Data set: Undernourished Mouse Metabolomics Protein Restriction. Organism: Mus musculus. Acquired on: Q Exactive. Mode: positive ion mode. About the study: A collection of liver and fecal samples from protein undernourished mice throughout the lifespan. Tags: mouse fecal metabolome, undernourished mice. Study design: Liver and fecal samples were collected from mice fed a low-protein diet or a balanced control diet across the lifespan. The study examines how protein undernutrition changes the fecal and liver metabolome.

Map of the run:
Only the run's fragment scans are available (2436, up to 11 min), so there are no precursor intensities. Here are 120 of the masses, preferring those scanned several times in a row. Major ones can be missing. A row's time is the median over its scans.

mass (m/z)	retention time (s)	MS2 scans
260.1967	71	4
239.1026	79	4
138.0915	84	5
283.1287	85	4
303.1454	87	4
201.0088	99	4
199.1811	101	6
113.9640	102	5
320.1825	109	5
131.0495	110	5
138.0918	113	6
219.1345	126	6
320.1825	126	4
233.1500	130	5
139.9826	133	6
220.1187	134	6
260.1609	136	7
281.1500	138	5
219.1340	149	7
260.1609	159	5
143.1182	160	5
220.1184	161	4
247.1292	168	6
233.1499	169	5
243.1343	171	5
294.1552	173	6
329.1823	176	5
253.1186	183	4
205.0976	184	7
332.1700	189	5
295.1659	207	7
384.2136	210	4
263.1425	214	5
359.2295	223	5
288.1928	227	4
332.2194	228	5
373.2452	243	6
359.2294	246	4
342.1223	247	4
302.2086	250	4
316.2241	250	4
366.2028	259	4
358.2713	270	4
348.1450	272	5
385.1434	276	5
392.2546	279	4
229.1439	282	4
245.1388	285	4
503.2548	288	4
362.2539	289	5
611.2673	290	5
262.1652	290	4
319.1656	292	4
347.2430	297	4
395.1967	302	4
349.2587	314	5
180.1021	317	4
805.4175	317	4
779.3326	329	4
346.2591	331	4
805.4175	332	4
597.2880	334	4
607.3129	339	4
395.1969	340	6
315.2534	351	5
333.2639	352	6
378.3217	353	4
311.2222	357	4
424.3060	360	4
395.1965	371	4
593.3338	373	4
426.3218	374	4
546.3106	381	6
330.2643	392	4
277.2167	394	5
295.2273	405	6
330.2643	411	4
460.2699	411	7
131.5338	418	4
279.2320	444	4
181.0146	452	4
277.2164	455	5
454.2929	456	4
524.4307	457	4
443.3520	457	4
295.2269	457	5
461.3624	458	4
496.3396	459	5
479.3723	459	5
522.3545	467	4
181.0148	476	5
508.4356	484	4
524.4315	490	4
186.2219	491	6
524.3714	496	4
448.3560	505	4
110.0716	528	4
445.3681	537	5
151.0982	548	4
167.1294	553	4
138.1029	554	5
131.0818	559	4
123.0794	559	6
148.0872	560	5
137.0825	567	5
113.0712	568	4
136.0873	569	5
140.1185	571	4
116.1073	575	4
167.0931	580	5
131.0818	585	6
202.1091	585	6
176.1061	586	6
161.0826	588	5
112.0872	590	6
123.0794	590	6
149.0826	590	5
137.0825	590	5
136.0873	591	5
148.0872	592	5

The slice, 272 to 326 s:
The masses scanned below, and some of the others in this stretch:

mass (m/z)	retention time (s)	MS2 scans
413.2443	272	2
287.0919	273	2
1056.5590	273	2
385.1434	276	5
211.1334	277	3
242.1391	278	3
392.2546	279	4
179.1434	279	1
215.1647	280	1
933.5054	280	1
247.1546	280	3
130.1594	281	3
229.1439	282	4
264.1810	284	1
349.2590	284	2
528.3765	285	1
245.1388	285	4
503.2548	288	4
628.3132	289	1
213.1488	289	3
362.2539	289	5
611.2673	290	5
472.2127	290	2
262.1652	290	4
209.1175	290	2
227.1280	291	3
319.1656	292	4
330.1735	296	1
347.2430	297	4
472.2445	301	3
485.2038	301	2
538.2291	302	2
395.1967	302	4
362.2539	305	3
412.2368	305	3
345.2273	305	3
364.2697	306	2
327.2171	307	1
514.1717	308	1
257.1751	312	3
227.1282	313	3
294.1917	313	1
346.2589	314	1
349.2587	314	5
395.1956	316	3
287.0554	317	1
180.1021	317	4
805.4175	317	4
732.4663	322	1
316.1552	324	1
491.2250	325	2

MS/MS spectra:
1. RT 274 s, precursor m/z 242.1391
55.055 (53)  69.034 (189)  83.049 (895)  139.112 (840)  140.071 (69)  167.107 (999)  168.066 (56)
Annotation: The ion is C12H20NO4+. Confidence 1.00. Likely class: Carboxylic acids and derivatives.
Peak assignments:
168.066 C8H10NO3+ loss of C4H10O
167.107 C10H15O2+ loss of C2H5NO2
140.071 C7H10NO2+ loss of C5H10O2
139.112 C9H15O+ loss of C3H5NO3
83.049 C5H7O+ loss of C7H13NO3
69.034 C4H5O+ loss of C8H15NO3
55.055 C4H7+ loss of C8H13NO4

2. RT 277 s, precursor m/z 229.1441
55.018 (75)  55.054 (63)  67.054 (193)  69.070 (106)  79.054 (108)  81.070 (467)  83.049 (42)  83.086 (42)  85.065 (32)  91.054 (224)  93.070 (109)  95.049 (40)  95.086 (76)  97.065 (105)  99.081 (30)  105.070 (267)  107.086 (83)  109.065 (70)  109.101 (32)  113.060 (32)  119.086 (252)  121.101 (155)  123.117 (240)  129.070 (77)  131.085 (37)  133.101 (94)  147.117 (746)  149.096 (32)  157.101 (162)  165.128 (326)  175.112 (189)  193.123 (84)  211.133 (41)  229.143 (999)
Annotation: [M+H]+ of FA 12:2;O2, C12H20O4; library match, given at the level the spectrum supports. Only the carbons, unsaturation and extra oxygens of the chain are known. Compound class: fatty acid.
Peak assignments:
229.143 C12H21O4+ (precursor)
193.123 C12H17O2+ loss of 2 H2O
175.112 C12H15O+ loss of 3 H2O
165.128 C11H17O+ loss of CH2O2 + H2O
157.101 C12H13+
147.117 C11H15+
133.101 C10H13+
131.085 C10H11+
129.070 C10H9+
123.117 C9H15+ loss of C3H6O4
121.101 C9H13+ loss of C3H8O4
119.086 C9H11+
113.060 C6H9O2+ loss of C6H12O2
109.101 C8H13+ loss of C4H8O4
109.065 C7H9O+ loss of C5H12O3
107.086 C8H11+ loss of C4H10O4
105.070 C8H9+
99.081 C6H11O+ loss of C6H10O3
97.065 C6H9O+ loss of C6H12O3
95.086 C7H11+ loss of C5H10O4
95.049 C6H7O+ loss of C6H14O3
93.070 C7H9+ loss of C5H12O4
91.054 C7H7+
85.065 C5H9O+ loss of C7H12O3
83.086 C6H11+ loss of C6H10O4
83.049 C5H7O+ loss of C7H14O3
81.070 C6H9+ loss of C6H12O4
79.054 C6H7+ loss of C6H14O4
69.070 C5H9+ loss of C7H12O4
67.054 C5H7+ loss of C7H14O4
55.054 C4H7+ loss of C8H14O4
55.018 C3H3O+ loss of C9H18O3

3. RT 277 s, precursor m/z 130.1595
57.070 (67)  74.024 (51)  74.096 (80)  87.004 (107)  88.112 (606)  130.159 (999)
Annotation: The ion is C8H20N+. Confidence 1.00. Likely class: Organonitrogen compounds.
Peak assignments:
130.159 C8H20N+ (precursor)
88.112 C5H14N+ loss of C3H6
74.096 C4H12N+ loss of C4H8
57.070 C4H9+ loss of C4H11N

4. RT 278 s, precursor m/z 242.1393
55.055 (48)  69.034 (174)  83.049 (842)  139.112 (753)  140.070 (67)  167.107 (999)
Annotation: The ion is C12H20NO4+. Confidence 1.00. Likely class: Carboxylic acids and derivatives.
Peak assignments:
167.107 C10H15O2+ loss of C2H5NO2
140.070 C7H10NO2+ loss of C5H10O2
139.112 C9H15O+ loss of C3H5NO3
83.049 C5H7O+ loss of C7H13NO3
69.034 C4H5O+ loss of C8H15NO3
55.055 C4H7+ loss of C8H13NO4

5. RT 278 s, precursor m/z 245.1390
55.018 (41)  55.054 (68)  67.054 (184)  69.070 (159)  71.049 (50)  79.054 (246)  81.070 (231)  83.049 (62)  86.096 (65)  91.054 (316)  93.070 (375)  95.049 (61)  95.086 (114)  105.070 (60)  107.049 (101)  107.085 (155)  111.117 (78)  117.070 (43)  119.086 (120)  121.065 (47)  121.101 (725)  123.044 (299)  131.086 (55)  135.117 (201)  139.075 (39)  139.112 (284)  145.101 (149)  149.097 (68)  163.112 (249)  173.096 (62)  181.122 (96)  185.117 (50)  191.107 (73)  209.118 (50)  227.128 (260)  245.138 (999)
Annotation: The ion is C12H21O5+. Confidence 1.00.
Peak assignments:
245.138 C12H21O5+ (precursor)
227.128 C12H19O4+ loss of H2O
209.118 C12H17O3+ loss of 2 H2O
191.107 C12H15O2+ loss of 3 H2O
185.117 C10H17O3+ loss of C2H4O2
181.122 C11H17O2+ loss of CH2O2 + H2O
173.096 C12H13O+
163.112 C11H15O+
149.097 C10H13O+
145.101 C11H13+
139.112 C9H15O+ loss of C3H6O4
139.075 C8H11O2+ loss of C4H10O3
135.117 C10H15+ loss of C2H6O5
131.086 C10H11+
123.044 C7H7O2+
121.101 C9H13+ loss of C3H8O5
121.065 C8H9O+
119.086 C9H11+
117.070 C9H9+
111.117 C8H15+ loss of C4H6O5
107.085 C8H11+ loss of C4H10O5
107.049 C7H7O+
105.070 C8H9+
95.086 C7H11+ loss of C5H10O5
95.049 C6H7O+ loss of C6H14O4
93.070 C7H9+ loss of C5H12O5
91.054 C7H7+
83.049 C5H7O+ loss of C7H14O4
81.070 C6H9+ loss of C6H12O5
79.054 C6H7+ loss of C6H14O5
71.049 C4H7O+ loss of C8H14O4
69.070 C5H9+ loss of C7H12O5
67.054 C5H7+ loss of C7H14O5
55.054 C4H7+ loss of C8H14O5
55.018 C3H3O+ loss of C9H18O4

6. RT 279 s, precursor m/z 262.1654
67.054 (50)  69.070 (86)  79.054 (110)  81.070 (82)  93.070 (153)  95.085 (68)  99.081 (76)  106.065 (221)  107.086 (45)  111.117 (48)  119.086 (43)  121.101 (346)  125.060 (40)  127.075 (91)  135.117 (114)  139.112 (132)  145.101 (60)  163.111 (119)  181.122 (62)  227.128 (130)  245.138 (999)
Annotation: The ion is C12H24NO5+. Confidence 1.00.
Peak assignments:
245.138 C12H21O5+ loss of NH3
227.128 C12H19O4+ loss of H2O + NH3
181.122 C11H17O2+
163.111 C11H15O+
145.101 C11H13+
139.112 C9H15O+ loss of C3H9NO4
135.117 C10H15+
127.075 C7H11O2+ loss of C5H13NO3
125.060 C7H9O2+
121.101 C9H13+
119.086 C9H11+
111.117 C8H15+ loss of C4H9NO5
107.086 C8H11+
99.081 C6H11O+ loss of C6H13NO4
95.085 C7H11+ loss of C5H13NO5
93.070 C7H9+
81.070 C6H9+ loss of C6H15NO5
79.054 C6H7+
69.070 C5H9+ loss of C7H15NO5
67.054 C5H7+ loss of C7H17NO5

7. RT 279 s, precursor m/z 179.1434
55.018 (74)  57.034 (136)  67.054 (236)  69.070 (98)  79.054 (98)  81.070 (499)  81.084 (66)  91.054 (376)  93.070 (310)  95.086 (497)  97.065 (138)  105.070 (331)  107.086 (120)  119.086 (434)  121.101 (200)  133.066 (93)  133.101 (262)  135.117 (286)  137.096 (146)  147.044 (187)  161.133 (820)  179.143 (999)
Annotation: The ion is C12H19O+. May be an in-source fragment. Confidence 1.00.
Peak assignments:
179.143 C12H19O+ (precursor)
161.133 C12H17+ loss of H2O
137.096 C9H13O+ loss of C3H6
135.117 C10H15+ loss of C2H4O
133.101 C10H13+ loss of C2H6O
121.101 C9H13+ loss of C3H6O
119.086 C9H11+ loss of C3H8O
107.086 C8H11+ loss of C4H8O
105.070 C8H9+ loss of C4H10O
97.065 C6H9O+ loss of C6H10
95.086 C7H11+ loss of C5H8O
93.070 C7H9+ loss of C5H10O
91.054 C7H7+ loss of C5H12O
81.070 C6H9+ loss of C6H10O
79.054 C6H7+ loss of C6H12O
69.070 C5H9+ loss of C7H10O
67.054 C5H7+ loss of C7H12O
57.034 C3H5O+ loss of C9H14
55.018 C3H3O+ loss of C9H16

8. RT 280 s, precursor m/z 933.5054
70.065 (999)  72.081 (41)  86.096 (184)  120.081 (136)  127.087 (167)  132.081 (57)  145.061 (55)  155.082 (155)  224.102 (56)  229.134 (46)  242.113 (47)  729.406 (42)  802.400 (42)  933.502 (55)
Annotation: Likely formula C43H68N10O13 ([M+H]+, ion C43H69N10O13+). Confidence 0.77.
Peak assignments:
933.502 C43H69N10O13+ (precursor)
802.400 C38H56N7O12+ loss of C5H13N3O
242.113 C10H16N3O4+
229.134 C14H17N2O+
224.102 C10H14N3O3+
155.082 C7H11N2O2+
145.061 C5H9N2O3+
132.081 C9H10N+
127.087 C6H11N2O+
120.081 C8H10N+
86.096 C5H12N+
72.081 C4H10N+
70.065 C4H8N+

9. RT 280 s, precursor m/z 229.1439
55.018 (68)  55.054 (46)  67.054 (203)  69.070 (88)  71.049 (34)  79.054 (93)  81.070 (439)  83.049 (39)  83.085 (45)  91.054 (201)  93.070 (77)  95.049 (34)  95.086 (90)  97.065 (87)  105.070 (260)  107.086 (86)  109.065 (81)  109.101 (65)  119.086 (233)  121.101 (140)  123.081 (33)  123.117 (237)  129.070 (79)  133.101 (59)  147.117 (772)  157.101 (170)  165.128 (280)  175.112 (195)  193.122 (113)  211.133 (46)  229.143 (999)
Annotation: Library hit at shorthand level: FA 12:2;O2 | C12H20O4 | [M+H]+. The places of the oxygens and of any double bond are not determined. (fatty acid).
Peak assignments:
229.143 C12H21O4+ (precursor)
193.122 C12H17O2+ loss of 2 H2O
175.112 C12H15O+ loss of 3 H2O
165.128 C11H17O+ loss of CH2O2 + H2O
157.101 C12H13+
147.117 C11H15+
133.101 C10H13+
129.070 C10H9+
123.117 C9H15+ loss of C3H6O4
123.081 C8H11O+ loss of C4H10O3
121.101 C9H13+ loss of C3H8O4
119.086 C9H11+
109.101 C8H13+ loss of C4H8O4
109.065 C7H9O+ loss of C5H12O3
107.086 C8H11+ loss of C4H10O4
105.070 C8H9+
97.065 C6H9O+ loss of C6H12O3
95.086 C7H11+ loss of C5H10O4
95.049 C6H7O+ loss of C6H14O3
93.070 C7H9+ loss of C5H12O4
91.054 C7H7+
83.085 C6H11+ loss of C6H10O4
83.049 C5H7O+ loss of C7H14O3
81.070 C6H9+ loss of C6H12O4
79.054 C6H7+ loss of C6H14O4
71.049 C4H7O+ loss of C8H14O3
69.070 C5H9+ loss of C7H12O4
67.054 C5H7+ loss of C7H14O4
55.054 C4H7+ loss of C8H14O4
55.018 C3H3O+ loss of C9H18O3

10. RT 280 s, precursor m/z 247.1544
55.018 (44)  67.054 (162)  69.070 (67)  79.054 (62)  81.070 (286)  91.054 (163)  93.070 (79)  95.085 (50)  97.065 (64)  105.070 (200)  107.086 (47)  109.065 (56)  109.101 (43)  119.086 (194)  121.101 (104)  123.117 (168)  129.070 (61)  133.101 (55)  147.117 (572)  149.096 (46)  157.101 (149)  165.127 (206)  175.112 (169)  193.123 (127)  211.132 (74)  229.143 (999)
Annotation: Likely formula C12H22O5 ([M+H]+, ion C12H23O5+). Confidence 0.99.
Peak assignments:
229.143 C12H21O4+ loss of H2O
211.132 C12H19O3+ loss of 2 H2O
193.123 C12H17O2+ loss of 3 H2O
175.112 C12H15O+
165.127 C11H17O+
157.101 C12H13+
149.096 C10H13O+
147.117 C11H15+
133.101 C10H13+
129.070 C10H9+
123.117 C9H15+ loss of C3H8O5
121.101 C9H13+
119.086 C9H11+
109.101 C8H13+ loss of C4H10O5
109.065 C7H9O+
107.086 C8H11+
105.070 C8H9+
97.065 C6H9O+ loss of C6H14O4
95.085 C7H11+ loss of C5H12O5
93.070 C7H9+
91.054 C7H7+
81.070 C6H9+ loss of C6H14O5
79.054 C6H7+
69.070 C5H9+ loss of C7H14O5
67.054 C5H7+ loss of C7H16O5
55.018 C3H3O+ loss of C9H20O4

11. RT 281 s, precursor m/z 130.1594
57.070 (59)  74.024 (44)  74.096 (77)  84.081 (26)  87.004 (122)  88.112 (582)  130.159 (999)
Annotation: The ion is C8H20N+. Confidence 1.00. Likely class: Organonitrogen compounds.
Peak assignments:
130.159 C8H20N+ (precursor)
88.112 C5H14N+ loss of C3H6
74.096 C4H12N+ loss of C4H8
57.070 C4H9+ loss of C4H11N

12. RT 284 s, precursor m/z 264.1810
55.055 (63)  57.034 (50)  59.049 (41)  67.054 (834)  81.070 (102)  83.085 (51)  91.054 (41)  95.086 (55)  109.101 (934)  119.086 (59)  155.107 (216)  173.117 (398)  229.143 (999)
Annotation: Comes out with scan 10, and the two masses fit one molecule, C12H22O5, as [M+H]+ there and [M+NH4]+ here. A weak lead: MG 9:1;O, C12H22O5, [M+NH4]+. Confidence 0.56.
Peak assignments:
229.143 C12H21O4+ loss of H2O + NH3
173.117 C9H17O3+ loss of C3H9NO2
155.107 C9H15O2+
119.086 C9H11+
109.101 C8H13+
95.086 C7H11+
91.054 C7H7+
83.085 C6H11+ loss of C6H15NO5
81.070 C6H9+
67.054 C5H7+
59.049 C3H7O+
57.034 C3H5O+
55.055 C4H7+

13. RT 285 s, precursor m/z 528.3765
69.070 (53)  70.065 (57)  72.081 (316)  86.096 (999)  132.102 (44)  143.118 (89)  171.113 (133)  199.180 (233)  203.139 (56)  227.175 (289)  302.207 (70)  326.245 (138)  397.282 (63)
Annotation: Likely formula C26H49N5O6 ([M+H]+, ion C26H50N5O6+). Confidence 0.99.
Peak assignments:
397.282 C20H37N4O4+ loss of C6H13NO2
326.245 C17H32N3O3+
302.207 C14H28N3O4+
227.175 C12H23N2O2+
203.139 C9H19N2O3+
199.180 C11H23N2O+
171.113 C8H15N2O2+
143.118 C7H15N2O+
132.102 C6H14NO2+
86.096 C5H12N+
72.081 C4H10N+
70.065 C4H8N+
69.070 C5H9+

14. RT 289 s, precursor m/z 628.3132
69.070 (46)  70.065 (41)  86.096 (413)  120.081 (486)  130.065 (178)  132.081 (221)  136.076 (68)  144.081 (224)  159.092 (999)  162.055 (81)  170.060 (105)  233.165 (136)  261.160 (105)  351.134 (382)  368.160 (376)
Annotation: Likely formula C35H41N5O6 ([M+H]+, ion C35H42N5O6+). Confidence 0.99. Likely class: Polypeptides.
Candidates for C35H41N5O6 [M+H]+, with the chance of each:
0.09 CCC(C)C(NC(=O)C(N)Cc1ccccc1)C(=O)NC(Cc1c[nH]c2ccccc12)C(=O)NC(Cc1ccc(O)cc1)C(=O)O (in silico)
0.04 CC(C)CC(NC(=O)C(N)Cc1ccccc1)C(=O)NC(Cc1c[nH]c2ccccc12)C(=O)NC(Cc1ccc(O)cc1)C(=O)O (in silico)
0.87 not listed
Peak assignments:
368.160 C20H22N3O4+
351.134 C20H19N2O4+
261.160 C15H21N2O2+
233.165 C14H21N2O+
170.060 C11H8NO+
162.055 C9H8NO2+
159.092 C10H11N2+
144.081 C10H10N+
136.076 C8H10NO+
132.081 C9H10N+
130.065 C9H8N+
120.081 C8H10N+
86.096 C5H12N+
70.065 C4H8N+
69.070 C5H9+

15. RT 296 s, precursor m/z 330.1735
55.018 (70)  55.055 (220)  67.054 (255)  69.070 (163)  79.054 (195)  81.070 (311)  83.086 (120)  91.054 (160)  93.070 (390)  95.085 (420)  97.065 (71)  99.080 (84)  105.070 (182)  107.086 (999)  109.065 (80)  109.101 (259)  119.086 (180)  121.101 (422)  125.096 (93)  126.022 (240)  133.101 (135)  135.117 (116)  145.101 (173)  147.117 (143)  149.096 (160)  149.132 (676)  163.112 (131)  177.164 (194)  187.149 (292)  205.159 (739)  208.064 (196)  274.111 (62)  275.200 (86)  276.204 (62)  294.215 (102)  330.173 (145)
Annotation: Ion C16H28NO4S+; neutral C16H27NO4S, RDBE 4; structure open.
Peak assignments:
330.173 C16H28NO4S+ (precursor)
274.111 C12H20NO4S+ loss of C4H8
208.064 C7H14NO4S+ loss of C9H14
205.159 C14H21O+ loss of C2H7NO3S
187.149 C14H19+
177.164 C13H21+ loss of C3H7NO4S
163.112 C11H15O+ loss of C5H13NO3S
149.132 C11H17+ loss of C5H11NO4S
149.096 C10H13O+ loss of C6H15NO3S
147.117 C11H15+ loss of C5H13NO4S
145.101 C11H13+
135.117 C10H15+ loss of C6H13NO4S
133.101 C10H13+ loss of C6H15NO4S
126.022 C2H8NO3S+
125.096 C8H13O+
121.101 C9H13+
119.086 C9H11+
109.101 C8H13+
109.065 C7H9O+
107.086 C8H11+
105.070 C8H9+
99.080 C6H11O+
97.065 C6H9O+
95.085 C7H11+
93.070 C7H9+
91.054 C7H7+
83.086 C6H11+
81.070 C6H9+
79.054 C6H7+
69.070 C5H9+
67.054 C5H7+
55.055 C4H7+
55.018 C3H3O+

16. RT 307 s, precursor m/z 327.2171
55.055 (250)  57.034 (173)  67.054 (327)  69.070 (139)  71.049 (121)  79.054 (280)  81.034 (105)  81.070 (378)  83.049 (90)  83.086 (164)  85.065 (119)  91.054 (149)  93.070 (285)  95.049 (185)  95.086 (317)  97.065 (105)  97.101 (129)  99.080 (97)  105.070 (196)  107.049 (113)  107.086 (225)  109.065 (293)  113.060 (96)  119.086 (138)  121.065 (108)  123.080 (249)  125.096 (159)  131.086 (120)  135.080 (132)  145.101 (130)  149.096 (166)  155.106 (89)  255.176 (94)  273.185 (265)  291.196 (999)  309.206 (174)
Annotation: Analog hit: FA 18:3;O2 | [M+H-H2O]+ | delta +34.0055 | +H2O2. Ion formula C18H31O5+. The scaffold is a hypothesis.
Peak assignments:
309.206 C18H29O4+ loss of H2O
155.106 C9H15O2+ loss of C9H16O3
149.096 C10H13O+ loss of C8H18O4
145.101 C11H13+
135.080 C9H11O+ loss of C9H20O4
131.086 C10H11+
125.096 C8H13O+
123.080 C8H11O+
121.065 C8H9O+
119.086 C9H11+
113.060 C6H9O2+
109.065 C7H9O+
107.086 C8H11+
107.049 C7H7O+
105.070 C8H9+
97.101 C7H13+
97.065 C6H9O+
95.086 C7H11+
95.049 C6H7O+
93.070 C7H9+
91.054 C7H7+
85.065 C5H9O+
83.086 C6H11+
83.049 C5H7O+
81.070 C6H9+
81.034 C5H5O+
79.054 C6H7+
71.049 C4H7O+
69.070 C5H9+
67.054 C5H7+
57.034 C3H5O+
55.055 C4H7+

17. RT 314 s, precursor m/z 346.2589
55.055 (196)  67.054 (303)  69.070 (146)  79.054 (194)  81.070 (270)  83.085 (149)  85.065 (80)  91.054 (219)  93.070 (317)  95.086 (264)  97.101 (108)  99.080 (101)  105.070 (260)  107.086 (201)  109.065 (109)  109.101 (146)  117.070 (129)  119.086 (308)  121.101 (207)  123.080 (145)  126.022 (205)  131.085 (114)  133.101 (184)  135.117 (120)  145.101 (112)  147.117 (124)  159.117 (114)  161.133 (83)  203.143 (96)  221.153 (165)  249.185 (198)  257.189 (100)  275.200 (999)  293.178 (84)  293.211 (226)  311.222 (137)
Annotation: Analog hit: alprostadil | CCCCCC(O)C=CC1C(O)CC(=O)C1CCCCCCC(=O)O | [M+NH4]+ | delta -26.0157 | -C2H2. Formula C18H32O5, [M+NH4]+. The link is tentative.
Peak assignments:
311.222 C18H31O4+ loss of H2O + NH3
293.211 C18H29O3+ loss of 2 H2O + NH3
275.200 C18H27O2+
249.185 C16H25O2+
159.117 C12H15+
147.117 C11H15+
145.101 C11H13+
135.117 C10H15+
133.101 C10H13+
131.085 C10H11+
121.101 C9H13+
119.086 C9H11+
117.070 C9H9+
109.101 C8H13+
107.086 C8H11+
105.070 C8H9+
97.101 C7H13+
95.086 C7H11+
93.070 C7H9+
91.054 C7H7+
85.065 C5H9O+
83.085 C6H11+
81.070 C6H9+
79.054 C6H7+
69.070 C5H9+
67.054 C5H7+
55.055 C4H7+

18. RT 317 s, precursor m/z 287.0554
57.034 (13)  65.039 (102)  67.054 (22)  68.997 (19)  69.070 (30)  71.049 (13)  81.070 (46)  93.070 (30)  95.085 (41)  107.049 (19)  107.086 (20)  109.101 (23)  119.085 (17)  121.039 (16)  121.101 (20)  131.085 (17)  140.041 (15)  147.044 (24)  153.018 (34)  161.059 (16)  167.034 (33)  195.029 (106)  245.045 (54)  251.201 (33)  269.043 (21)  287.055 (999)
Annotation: The ion is C15H11O6+. Confidence 1.00.
Peak assignments:
287.055 C15H11O6+ (precursor)
269.043 C15H9O5+ loss of H2O
245.045 C13H9O5+ loss of C2H2O
195.029 C9H7O5+ loss of C6H4O
167.034 C8H7O4+ loss of C7H4O2
153.018 C7H5O4+ loss of C8H6O2
147.044 C9H7O2+ loss of C6H4O4
107.049 C7H7O+ loss of C8H4O5
68.997 C3HO2+
65.039 C5H5+
57.034 C3H5O+

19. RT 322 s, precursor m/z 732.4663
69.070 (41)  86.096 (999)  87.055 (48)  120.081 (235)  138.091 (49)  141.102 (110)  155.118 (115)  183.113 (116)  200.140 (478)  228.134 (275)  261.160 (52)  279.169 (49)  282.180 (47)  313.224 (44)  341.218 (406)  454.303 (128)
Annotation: Likely formula C37H61N7O8 ([M+H]+, ion C37H62N7O8+). Confidence 0.99.
Peak assignments:
454.303 C22H40N5O5+
313.224 C15H29N4O3+
282.180 C14H24N3O3+
261.160 C15H21N2O2+
228.134 C10H18N3O3+
200.140 C9H18N3O2+
183.113 C9H15N2O2+
155.118 C8H15N2O+
141.102 C7H13N2O+
138.091 C8H12NO+
120.081 C8H10N+
87.055 C3H7N2O+
86.096 C5H12N+
69.070 C5H9+

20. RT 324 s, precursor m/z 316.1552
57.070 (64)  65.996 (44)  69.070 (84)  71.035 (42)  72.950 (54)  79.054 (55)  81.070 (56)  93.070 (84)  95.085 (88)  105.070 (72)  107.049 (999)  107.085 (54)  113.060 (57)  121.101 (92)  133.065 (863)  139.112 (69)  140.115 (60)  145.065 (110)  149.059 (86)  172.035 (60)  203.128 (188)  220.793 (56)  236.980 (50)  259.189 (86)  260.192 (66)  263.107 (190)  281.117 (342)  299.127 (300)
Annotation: Tentative: Enterolactone (C18H18O4, [M+NH4]+), O=C1OCC(Cc2cccc(O)c2)C1Cc1cccc(O)c1, or a close isomer. Compound class: Furanoid lignans.
Peak assignments:
299.127 C18H19O4+ loss of NH3
281.117 C18H17O3+ loss of H2O + NH3
263.107 C18H15O2+ loss of 2 H2O + NH3
149.059 C9H9O2+ loss of C9H13NO2
145.065 C10H9O+ loss of C8H13NO3
133.065 C9H9O+ loss of C9H13NO3
107.049 C7H7O+
105.070 C8H9+

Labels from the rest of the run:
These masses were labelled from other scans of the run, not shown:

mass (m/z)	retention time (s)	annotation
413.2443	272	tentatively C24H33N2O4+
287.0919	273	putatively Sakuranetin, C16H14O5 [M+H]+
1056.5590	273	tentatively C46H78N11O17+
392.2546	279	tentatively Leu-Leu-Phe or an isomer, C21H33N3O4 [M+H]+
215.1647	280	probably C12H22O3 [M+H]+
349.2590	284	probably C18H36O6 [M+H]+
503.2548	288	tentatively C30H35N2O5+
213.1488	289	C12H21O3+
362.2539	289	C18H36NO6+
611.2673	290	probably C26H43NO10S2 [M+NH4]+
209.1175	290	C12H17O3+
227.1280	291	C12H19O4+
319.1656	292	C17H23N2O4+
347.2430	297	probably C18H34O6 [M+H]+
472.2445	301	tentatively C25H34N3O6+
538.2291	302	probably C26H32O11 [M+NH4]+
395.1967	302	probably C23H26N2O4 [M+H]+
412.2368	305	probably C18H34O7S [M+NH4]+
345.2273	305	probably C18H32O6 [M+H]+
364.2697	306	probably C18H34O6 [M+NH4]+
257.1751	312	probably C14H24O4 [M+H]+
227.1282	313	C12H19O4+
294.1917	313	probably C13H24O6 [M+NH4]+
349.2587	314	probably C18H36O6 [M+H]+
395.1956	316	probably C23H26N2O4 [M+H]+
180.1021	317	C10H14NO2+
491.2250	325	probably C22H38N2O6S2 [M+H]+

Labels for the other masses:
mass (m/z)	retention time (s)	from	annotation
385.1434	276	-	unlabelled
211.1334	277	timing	probably [M+H-H2O]+ of the molecule that gives 229.1439 (putatively FA 12:2;O2)
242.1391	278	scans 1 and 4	C12H20NO4+
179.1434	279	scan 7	C12H19O+
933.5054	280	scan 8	probably C43H68N10O13 [M+H]+
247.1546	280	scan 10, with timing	probably [M+H]+ of the molecule that gives 264.1810 (tentatively MG 9:1;O)
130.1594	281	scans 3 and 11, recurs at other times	C8H20N+ (perhaps background, or a peak's tail)
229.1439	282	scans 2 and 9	putatively FA 12:2;O2, C12H20O4 [M+H]+
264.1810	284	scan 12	tentatively MG 9:1;O, C12H22O5 [M+NH4]+
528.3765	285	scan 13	probably C26H49N5O6 [M+H]+
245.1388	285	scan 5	C12H21O5+
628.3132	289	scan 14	probably C35H41N5O6 [M+H]+
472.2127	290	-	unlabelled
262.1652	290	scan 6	C12H24NO5+
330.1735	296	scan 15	C16H28NO4S+
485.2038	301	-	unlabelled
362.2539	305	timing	probably [M+NH4]+ of the molecule that gives 345.2273 (C18H32O6)
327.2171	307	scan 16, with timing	probably [M+H-H2O]+ of the molecule that gives 345.2273 (C18H32O6)
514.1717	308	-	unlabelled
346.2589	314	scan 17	probably C18H32O5 [M+NH4]+
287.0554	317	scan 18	C15H11O6+
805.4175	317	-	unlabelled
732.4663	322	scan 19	probably C37H61N7O8 [M+H]+
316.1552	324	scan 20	tentatively Enterolactone or an isomer, C18H18O4 [M+NH4]+

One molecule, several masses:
- At 282 s, 2 masses probably come from one molecule, putatively FA 12:2;O2 (C12H20O4): 229.1439 [M+H]+ and 211.1334 [M+H-H2O]+.
- At 284 s, 2 masses probably come from one molecule, tentatively MG 9:1;O (C12H22O5): 264.1810 [M+NH4]+ and 247.1546 [M+H]+.
- At 305 s, 3 masses probably come from one molecule, C18H32O6: 345.2273 [M+H]+, 362.2539 [M+NH4]+ and 327.2171 [M+H-H2O]+.